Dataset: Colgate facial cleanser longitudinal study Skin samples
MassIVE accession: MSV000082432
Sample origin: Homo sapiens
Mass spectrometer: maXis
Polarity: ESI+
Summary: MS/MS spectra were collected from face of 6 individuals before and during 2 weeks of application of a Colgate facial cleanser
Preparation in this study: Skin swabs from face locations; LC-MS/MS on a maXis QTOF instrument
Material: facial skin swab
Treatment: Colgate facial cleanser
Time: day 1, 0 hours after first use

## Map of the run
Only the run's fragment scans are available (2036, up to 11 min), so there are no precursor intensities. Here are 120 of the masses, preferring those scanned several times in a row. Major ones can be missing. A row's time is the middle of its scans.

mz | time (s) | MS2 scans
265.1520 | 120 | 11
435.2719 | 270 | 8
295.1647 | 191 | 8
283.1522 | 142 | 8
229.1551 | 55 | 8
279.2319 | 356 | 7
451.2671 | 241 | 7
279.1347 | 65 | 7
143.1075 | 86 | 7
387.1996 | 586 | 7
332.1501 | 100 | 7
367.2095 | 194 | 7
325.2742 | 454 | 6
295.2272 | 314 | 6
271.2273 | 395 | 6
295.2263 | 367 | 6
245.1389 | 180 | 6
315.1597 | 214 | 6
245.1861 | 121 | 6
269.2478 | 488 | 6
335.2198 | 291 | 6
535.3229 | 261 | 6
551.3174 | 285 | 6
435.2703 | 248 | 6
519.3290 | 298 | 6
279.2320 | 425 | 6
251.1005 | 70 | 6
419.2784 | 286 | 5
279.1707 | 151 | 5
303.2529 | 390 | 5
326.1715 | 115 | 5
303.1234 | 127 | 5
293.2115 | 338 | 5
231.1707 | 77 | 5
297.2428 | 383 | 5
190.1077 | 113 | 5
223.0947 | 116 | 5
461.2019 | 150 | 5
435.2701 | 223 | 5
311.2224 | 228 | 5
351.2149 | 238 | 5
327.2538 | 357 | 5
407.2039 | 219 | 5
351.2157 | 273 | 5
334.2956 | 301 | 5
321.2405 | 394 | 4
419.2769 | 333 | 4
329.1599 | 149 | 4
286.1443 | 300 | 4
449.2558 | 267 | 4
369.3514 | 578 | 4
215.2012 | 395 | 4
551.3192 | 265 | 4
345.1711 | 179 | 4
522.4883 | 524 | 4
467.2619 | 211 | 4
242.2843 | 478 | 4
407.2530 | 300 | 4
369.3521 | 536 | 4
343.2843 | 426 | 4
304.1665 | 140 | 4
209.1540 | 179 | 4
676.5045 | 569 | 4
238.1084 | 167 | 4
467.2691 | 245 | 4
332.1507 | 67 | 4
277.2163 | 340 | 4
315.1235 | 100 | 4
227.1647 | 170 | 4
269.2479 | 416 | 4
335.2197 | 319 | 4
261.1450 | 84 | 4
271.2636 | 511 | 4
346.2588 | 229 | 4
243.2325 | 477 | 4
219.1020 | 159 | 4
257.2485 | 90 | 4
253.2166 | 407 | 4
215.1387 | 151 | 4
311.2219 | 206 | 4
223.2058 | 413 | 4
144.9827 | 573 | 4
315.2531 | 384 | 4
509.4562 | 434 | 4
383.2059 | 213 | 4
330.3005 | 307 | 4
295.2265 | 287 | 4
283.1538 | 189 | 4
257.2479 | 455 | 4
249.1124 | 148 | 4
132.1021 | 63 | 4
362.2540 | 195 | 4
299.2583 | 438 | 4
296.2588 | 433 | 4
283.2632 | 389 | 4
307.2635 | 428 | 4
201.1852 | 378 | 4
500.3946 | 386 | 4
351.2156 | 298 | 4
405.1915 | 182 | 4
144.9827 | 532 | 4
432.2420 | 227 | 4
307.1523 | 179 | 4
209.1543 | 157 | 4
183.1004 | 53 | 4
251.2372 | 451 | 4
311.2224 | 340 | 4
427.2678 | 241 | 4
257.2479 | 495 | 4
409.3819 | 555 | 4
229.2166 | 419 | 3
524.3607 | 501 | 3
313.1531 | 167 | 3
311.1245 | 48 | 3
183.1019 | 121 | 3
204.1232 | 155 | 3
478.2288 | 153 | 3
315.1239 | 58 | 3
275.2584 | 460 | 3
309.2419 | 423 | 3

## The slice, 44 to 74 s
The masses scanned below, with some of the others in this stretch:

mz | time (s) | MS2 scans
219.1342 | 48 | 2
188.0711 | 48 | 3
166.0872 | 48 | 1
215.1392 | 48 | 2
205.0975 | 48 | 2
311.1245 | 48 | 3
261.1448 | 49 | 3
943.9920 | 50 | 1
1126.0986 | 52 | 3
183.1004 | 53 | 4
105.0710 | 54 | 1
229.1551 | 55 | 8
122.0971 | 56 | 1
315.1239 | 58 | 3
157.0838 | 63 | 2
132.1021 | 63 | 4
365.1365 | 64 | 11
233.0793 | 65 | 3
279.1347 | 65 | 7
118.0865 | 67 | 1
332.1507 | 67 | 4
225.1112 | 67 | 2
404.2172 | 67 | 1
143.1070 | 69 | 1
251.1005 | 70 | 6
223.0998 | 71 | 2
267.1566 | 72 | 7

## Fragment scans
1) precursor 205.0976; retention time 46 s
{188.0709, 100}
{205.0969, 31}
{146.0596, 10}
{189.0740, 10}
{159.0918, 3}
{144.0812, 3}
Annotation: Likely Tryptophan, NC(Cc1c[nH]c2ccccc12)C(=O)O (C11H12N2O2, [M+H]+). Estimated probability 0.83. Class: Indoles and derivatives.
Fragment ions: 146.0596 C9H8NO+; 188.0709 C11H10NO2+; 205.0969 C11H13N2O2+ precursor
Ranked candidates for C11H12N2O2 [M+H]+: Tryptophan, NC(Cc1c[nH]c2ccccc12)C(=O)O, p=0.83; none of these, p=0.17

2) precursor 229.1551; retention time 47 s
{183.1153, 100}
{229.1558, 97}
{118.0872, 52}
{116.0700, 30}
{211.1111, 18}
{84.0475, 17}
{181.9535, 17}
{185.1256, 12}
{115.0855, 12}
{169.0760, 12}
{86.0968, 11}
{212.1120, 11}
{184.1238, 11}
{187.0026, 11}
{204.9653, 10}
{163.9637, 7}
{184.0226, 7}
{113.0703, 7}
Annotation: The ion is C11H21N2O3+. This scan alone may not settle the call.

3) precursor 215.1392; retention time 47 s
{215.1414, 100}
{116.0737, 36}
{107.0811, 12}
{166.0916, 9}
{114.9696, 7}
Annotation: Ion formula probably C10H19N2O3+. This scan alone may not settle the call.

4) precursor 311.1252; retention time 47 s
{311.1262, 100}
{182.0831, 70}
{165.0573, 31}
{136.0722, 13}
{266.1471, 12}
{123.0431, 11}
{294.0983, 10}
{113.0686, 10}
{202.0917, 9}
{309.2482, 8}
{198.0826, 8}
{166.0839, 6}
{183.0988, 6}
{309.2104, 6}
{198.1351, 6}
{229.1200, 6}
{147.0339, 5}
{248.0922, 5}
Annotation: Likely Glutamyltyrosine, NC(CCC(=O)NC(Cc1ccc(O)cc1)C(=O)O)C(=O)O or a close isomer (C14H18N2O6, [M+H]+). Estimated probability 0.79. Class: Carboxylic acids and derivatives.
Fragment ions: 182.0831 C9H12NO3+; 229.1200 C10H17N2O4+; 248.0922 C13H14NO4+; 294.0983 C14H16NO6+; 311.1262 C14H19N2O6+ precursor
Ranked candidates for C14H18N2O6 [M+H]+: Glutamyltyrosine, NC(CCC(=O)NC(Cc1ccc(O)cc1)C(=O)O)C(=O)O, p=0.39; alpha-Glutamyl-Tyrosine, NC(CCC(=O)O)C(=O)NC(Cc1ccc(O)cc1)C(=O)O, p=0.17; NC(CCC(=O)NC(Cc1cccc(O)c1)C(=O)O)C(=O)O (in silico), p=0.05; none of these, p=0.39

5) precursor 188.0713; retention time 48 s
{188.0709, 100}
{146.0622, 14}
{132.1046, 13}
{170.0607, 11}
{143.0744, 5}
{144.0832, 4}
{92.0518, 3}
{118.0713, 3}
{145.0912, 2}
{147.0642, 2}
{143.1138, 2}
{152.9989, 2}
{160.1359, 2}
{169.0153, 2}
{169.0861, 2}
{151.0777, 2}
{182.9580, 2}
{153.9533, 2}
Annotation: Comes out with scan 1, and together they fit one molecule, C11H12N2O2, as [M+H]+ there and [M+H-NH3]+ here. The ion is then C11H10NO2+.

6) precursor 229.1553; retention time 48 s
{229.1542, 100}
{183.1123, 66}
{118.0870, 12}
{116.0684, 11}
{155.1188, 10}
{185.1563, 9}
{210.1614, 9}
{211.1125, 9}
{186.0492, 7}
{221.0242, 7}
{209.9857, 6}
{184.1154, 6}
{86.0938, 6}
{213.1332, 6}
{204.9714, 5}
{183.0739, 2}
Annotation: C11H21N2O3+; most likely C11H20N2O3 as [M+H]+. No structure assigned. Estimated probability 0.92. Class: Carboxylic acids and derivatives. This scan alone may not settle the call.
Fragment ions: 118.0870 C5H12NO2+; 155.1188 C8H15N2O+; 183.1123 C9H15N2O2+; 229.1542 C11H21N2O3+ precursor

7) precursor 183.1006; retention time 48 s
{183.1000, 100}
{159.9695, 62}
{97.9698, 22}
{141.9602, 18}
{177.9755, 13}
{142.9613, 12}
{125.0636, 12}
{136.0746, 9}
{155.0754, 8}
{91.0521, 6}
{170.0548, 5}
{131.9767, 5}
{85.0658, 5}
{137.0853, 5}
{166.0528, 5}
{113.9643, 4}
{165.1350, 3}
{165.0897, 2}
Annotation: Reads as inorganic or metal-containing ion. Estimated probability 0.80.

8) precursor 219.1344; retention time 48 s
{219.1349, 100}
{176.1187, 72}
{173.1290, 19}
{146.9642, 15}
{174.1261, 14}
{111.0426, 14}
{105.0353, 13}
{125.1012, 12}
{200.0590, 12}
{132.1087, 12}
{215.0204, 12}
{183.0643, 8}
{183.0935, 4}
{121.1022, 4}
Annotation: The ion is C9H19N2O4+. This scan alone may not settle the call.

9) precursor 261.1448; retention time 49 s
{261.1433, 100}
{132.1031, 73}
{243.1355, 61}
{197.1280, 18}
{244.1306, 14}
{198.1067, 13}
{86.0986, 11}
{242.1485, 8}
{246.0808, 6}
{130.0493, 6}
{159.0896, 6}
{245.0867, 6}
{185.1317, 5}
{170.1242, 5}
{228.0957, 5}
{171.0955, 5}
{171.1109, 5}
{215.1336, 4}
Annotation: C11H21N2O5+; most likely C11H20N2O5 as [M+H]+. No structure assigned. This scan alone may not settle the call. Estimated probability 0.83.
Fragment ions: 130.0493 C5H8NO3+; 132.1031 C6H14NO2+; 197.1280 C10H17N2O2+; 243.1355 C11H19N2O4+; 261.1433 C11H21N2O5+ precursor
Ranked candidates for C11H20N2O5 [M+H]+: gamma-Glu-Ile, CCC(C)C(NC(=O)CCC(N)C(=O)O)C(=O)O, p=0.14; gamma-Glutamylleucine, CC(C)CC(NC(=O)CCC(N)C(=O)O)C(=O)O, p=0.12; 2-[[(4S)-4-amino-4-carboxybutanoyl]amino]hexanoic acid, CCCCC(NC(=O)CCC(N)C(=O)O)C(=O)O, p=0.04; CC(C)CC(N)C(=O)OC(=O)C(N)CCC(=O)O, p=0.03; none of these, p=0.67

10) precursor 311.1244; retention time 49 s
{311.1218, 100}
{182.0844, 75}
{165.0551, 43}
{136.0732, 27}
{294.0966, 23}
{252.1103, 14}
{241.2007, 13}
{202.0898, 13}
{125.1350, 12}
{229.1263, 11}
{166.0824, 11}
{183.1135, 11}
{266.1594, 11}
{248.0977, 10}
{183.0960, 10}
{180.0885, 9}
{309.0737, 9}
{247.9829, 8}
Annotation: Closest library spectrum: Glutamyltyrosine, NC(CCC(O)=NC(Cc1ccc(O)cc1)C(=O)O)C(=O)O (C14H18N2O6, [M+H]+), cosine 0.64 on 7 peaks; too weak to name it. Formula candidates: C14H19N2O6+ 0.46; C11H23N2O6S+ 0.14. Mass differences fit C5H7NO3 to 182.0844.

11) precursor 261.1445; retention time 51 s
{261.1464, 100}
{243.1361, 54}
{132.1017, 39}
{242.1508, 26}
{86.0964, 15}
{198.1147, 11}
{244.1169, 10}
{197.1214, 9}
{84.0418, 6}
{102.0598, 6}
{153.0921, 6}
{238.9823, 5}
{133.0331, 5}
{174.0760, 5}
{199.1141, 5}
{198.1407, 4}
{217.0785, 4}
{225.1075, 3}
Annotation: C11H21N2O5+; most likely C11H20N2O5 as [M+H]+. No structure assigned. Estimated probability 0.92. Class: Carboxylic acids and derivatives.
Fragment ions: 86.0964 C5H12N+; 132.1017 C6H14NO2+; 153.0921 C9H13O2+; 174.0760 C7H12NO4+; 198.1147 C10H16NO3+; 243.1361 C11H19N2O4+; 261.1464 C11H21N2O5+ precursor
Ranked candidates for C11H20N2O5 [M+H]+: gamma-Glutamylleucine, CC(C)CC(NC(=O)CCC(N)C(=O)O)C(=O)O, p=0.18; gamma-Glu-Ile, CCC(C)C(NC(=O)CCC(N)C(=O)O)C(=O)O, p=0.10; CCC(C)(CNC(=O)C(N)CCC(=O)O)C(=O)O, p=0.08; Glu-Leu, CC(C)CC(NC(=O)C(N)CCC(=O)O)C(=O)O, p=0.07; 2-[(2-amino-4-carboxybutanoyl)amino]hexanoic acid, CCCCC(NC(=O)C(N)CCC(=O)O)C(=O)O, p=0.06; none of these, p=0.51

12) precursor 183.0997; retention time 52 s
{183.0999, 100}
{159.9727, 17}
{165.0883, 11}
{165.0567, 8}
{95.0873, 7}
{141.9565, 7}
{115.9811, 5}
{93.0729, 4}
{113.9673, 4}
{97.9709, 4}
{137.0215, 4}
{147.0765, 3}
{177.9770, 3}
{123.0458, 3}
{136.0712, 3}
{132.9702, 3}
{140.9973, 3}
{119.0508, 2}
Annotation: Unassigned.

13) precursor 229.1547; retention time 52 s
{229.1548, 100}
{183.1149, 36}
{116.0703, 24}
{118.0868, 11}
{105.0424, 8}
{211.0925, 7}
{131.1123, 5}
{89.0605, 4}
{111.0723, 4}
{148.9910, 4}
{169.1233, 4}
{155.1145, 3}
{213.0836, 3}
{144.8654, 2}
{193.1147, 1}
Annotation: C11H21N2O3+; most likely C11H20N2O3 as [M+H]+. No structure assigned. This scan alone may not settle the call. Estimated probability 0.92.
Fragment ions: 116.0703 C5H10NO2+; 118.0868 C5H12NO2+; 169.1233 C10H17O2+; 183.1149 C9H15N2O2+; 229.1548 C11H21N2O3+ precursor

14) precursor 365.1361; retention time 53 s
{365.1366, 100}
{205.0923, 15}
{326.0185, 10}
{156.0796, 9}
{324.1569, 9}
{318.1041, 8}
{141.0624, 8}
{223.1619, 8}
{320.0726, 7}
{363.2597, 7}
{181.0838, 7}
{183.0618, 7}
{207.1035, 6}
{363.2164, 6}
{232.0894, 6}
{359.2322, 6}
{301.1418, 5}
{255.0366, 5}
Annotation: Ion formula probably C20H22NaO5+. This ion alone may not settle the call.

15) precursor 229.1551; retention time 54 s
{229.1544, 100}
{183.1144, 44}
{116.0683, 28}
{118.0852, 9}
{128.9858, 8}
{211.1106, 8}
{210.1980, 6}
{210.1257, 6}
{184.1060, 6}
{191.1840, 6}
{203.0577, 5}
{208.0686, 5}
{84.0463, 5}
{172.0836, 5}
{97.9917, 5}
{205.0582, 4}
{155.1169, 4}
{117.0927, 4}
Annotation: The ion is C11H21N2O3+. This scan alone may not settle the call.

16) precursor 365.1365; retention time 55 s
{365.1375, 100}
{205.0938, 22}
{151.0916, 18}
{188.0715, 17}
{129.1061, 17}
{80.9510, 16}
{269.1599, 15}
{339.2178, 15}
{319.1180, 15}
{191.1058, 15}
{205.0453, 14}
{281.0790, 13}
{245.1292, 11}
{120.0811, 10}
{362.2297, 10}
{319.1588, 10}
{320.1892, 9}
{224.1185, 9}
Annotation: Mass differences fit C2H8NO4P to 224.1185. Low-mass fragments fit 120.0811 C8H10N+. Often a marker: 120.0811 (phenylalanine immonium); isomers are possible.

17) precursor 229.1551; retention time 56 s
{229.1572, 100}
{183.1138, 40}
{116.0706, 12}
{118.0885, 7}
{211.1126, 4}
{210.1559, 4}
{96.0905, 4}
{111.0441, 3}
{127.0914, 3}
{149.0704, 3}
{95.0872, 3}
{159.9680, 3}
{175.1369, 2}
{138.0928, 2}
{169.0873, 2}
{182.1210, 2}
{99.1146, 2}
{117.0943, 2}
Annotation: C11H21N2O3+; most likely C11H20N2O3 as [M+H]+. No structure assigned. Estimated probability 0.88. Class: Carboxylic acids and derivatives. This scan alone may not settle the call.
Fragment ions: 95.0872 C7H11+; 111.0441 C6H7O2+; 116.0706 C5H10NO2+; 138.0928 C8H12NO+; 149.0704 C8H9N2O+; 169.0873 C9H13O3+; 183.1138 C9H15N2O2+; 229.1572 C11H21N2O3+ precursor

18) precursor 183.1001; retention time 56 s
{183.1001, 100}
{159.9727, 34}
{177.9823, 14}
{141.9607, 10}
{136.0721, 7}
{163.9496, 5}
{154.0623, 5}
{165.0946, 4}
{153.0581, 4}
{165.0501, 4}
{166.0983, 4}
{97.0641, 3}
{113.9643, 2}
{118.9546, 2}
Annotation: Reads as inorganic or metal-containing ion. Estimated probability 0.80.

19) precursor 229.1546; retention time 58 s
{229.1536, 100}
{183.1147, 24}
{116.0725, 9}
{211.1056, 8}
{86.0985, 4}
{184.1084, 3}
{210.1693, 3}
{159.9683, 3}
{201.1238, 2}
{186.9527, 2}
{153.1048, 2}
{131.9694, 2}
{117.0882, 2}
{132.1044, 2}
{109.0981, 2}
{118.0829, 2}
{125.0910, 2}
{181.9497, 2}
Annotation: Ion formula probably C11H21N2O3+. This scan alone may not settle the call.

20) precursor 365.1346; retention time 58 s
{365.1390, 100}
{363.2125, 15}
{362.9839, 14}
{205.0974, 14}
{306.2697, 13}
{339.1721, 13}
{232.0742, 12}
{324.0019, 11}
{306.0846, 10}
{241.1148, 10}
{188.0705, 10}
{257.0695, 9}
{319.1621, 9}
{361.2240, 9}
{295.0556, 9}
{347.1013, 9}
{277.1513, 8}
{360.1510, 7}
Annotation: The ion is C20H22NaO5+. This ion alone may not settle the call.

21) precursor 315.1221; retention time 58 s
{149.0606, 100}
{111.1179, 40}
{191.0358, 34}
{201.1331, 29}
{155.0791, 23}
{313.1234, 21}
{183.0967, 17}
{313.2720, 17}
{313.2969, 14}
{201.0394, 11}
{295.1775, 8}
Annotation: Ion formula probably C18H19O5+.

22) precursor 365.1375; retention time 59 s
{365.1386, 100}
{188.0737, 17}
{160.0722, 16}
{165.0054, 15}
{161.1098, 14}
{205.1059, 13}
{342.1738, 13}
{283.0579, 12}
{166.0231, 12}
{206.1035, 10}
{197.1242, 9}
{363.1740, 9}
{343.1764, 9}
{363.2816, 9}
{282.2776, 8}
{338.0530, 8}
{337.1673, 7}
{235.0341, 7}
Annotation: Ion formula probably C20H22NaO5+. This ion alone may not settle the call.

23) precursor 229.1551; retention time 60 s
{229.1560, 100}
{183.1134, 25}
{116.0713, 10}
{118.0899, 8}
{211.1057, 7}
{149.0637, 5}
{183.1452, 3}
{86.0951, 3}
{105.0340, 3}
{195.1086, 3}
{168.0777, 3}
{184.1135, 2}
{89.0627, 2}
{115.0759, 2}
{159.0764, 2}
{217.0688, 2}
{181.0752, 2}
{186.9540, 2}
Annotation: Ion formula probably C11H21N2O3+. This scan alone may not settle the call. Estimated probability 0.73.
Fragment ions: 105.0340 C7H5O+; 115.0759 C6H11O2+; 116.0713 C5H10NO2+; 159.0764 C6H11N2O3+; 183.1134 C9H15N2O2+; 229.1560 C11H21N2O3+ precursor

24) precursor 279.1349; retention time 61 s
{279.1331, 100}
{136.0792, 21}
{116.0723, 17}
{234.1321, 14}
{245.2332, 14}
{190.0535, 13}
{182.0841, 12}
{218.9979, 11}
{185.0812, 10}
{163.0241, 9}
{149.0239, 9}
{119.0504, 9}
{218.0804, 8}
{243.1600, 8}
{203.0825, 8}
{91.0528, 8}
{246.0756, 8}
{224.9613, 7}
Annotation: Ion formula probably C14H19N2O4+. This scan alone may not settle the call.

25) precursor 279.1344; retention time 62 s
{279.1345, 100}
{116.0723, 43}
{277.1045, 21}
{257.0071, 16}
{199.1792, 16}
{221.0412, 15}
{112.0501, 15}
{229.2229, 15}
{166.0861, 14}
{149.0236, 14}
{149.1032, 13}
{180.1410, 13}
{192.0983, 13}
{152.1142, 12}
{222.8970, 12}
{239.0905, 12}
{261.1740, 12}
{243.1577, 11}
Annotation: Ion formula probably C14H19N2O4+. This scan alone may not settle the call.

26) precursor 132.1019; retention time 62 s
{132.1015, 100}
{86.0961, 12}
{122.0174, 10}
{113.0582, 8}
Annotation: C6H14NO2+; most likely C6H13NO2 as [M+H]+. No structure assigned.

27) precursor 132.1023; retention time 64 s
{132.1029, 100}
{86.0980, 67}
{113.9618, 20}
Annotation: C6H14NO2+; most likely C6H13NO2 as [M+H]+. No structure assigned. Estimated probability 0.99. Class: Carboxylic acids and derivatives.
Fragment ions: 86.0980 C5H12N+; 132.1029 C6H14NO2+ precursor
Ranked candidates for C6H13NO2 [M+H]+: Leucine, CC(C)CC(N)C(=O)O, p=0.25; Isoleucine, CCC(C)C(N)C(=O)O, p=0.11; none of these, p=0.64

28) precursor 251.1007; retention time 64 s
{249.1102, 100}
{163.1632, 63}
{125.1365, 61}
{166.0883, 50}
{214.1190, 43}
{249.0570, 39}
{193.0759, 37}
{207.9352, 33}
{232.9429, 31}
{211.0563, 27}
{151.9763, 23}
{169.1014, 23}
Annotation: Ion formula probably C10H16N2NaO4+. This ion alone may not settle the call. Some main peaks are unassigned, so the spectrum may be mixed.

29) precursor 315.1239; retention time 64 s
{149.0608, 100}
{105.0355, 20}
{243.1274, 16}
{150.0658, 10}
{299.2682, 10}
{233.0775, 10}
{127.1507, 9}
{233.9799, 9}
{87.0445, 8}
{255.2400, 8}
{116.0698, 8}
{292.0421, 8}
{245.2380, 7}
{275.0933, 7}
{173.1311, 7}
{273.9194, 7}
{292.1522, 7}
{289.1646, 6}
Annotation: [M+H]+ of C18H18O5; best candidate, uncertain: Diethylene glycol dibenzoate, O=C(OCCOCCOC(=O)c1ccccc1)c1ccccc1. Estimated probability 0.56.
Fragment ions: 87.0445 C4H7O2+; 149.0608 C9H9O2+; 275.0933 C15H15O5+
Ranked candidates for C18H18O5 [M+H]+: Diethylene glycol dibenzoate, O=C(OCCOCCOC(=O)c1ccccc1)c1ccccc1, p=0.56; none of these, p=0.44

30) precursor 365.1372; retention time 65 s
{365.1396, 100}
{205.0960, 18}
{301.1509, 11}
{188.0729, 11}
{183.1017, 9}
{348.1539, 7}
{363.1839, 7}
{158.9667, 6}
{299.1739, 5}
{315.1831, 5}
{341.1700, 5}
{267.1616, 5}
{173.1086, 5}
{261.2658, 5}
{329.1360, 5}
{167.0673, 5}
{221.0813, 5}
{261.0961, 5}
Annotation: Ion formula probably C20H22NaO5+. This ion alone may not settle the call.

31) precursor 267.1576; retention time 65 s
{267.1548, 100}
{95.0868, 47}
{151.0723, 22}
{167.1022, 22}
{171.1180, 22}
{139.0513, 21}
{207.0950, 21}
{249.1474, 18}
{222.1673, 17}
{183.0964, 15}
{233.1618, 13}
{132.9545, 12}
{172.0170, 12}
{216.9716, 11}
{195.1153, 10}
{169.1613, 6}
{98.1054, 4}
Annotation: Mass differences fit H2O to 249.1474. Low-mass fragments fit 95.0868 C7H11+.

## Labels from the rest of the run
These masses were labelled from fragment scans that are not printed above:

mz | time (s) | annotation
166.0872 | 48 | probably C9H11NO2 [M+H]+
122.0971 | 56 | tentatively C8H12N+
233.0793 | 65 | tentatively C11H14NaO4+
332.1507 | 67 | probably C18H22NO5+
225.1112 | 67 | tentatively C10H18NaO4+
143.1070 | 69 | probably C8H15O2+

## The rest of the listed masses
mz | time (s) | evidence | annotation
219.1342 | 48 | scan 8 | probably C9H19N2O4+
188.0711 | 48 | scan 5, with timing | probably [M+H-NH3]+ of the molecule that gives 205.0975 (likely Tryptophan)
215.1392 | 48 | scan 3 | tentatively C10H19N2O3+
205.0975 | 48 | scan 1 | likely Tryptophan, C11H12N2O2 [M+H]+
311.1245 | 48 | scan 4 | likely Glutamyltyrosine or an isomer, C14H18N2O6 [M+H]+
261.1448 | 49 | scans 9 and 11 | probably C11H20N2O5 [M+H]+
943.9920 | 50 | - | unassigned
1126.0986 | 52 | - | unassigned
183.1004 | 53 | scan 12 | unassigned
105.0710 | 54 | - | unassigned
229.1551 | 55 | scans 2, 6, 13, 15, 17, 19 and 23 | probably C11H20N2O3 [M+H]+
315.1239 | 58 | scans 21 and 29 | tentatively Diethylene glycol dibenzoate, C18H18O5 [M+H]+, usually a lab contaminant
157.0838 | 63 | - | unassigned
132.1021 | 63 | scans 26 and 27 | probably C6H13NO2 [M+H]+
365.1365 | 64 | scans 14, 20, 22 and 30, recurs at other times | tentatively C20H22NaO5+ (perhaps background, or a peak's tail)
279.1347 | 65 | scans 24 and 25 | tentatively C14H19N2O4+
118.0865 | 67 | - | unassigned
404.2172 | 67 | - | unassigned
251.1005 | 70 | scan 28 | tentatively C10H16N2NaO4+ (the spectrum may be mixed)
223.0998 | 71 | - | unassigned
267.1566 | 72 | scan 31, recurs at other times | unassigned (perhaps background, or a peak's tail)

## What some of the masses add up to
- At 48 s, 2 masses probably come from one molecule, likely Tryptophan (C11H12N2O2): 205.0975 [M+H]+ and 188.0711 [M+H-NH3]+.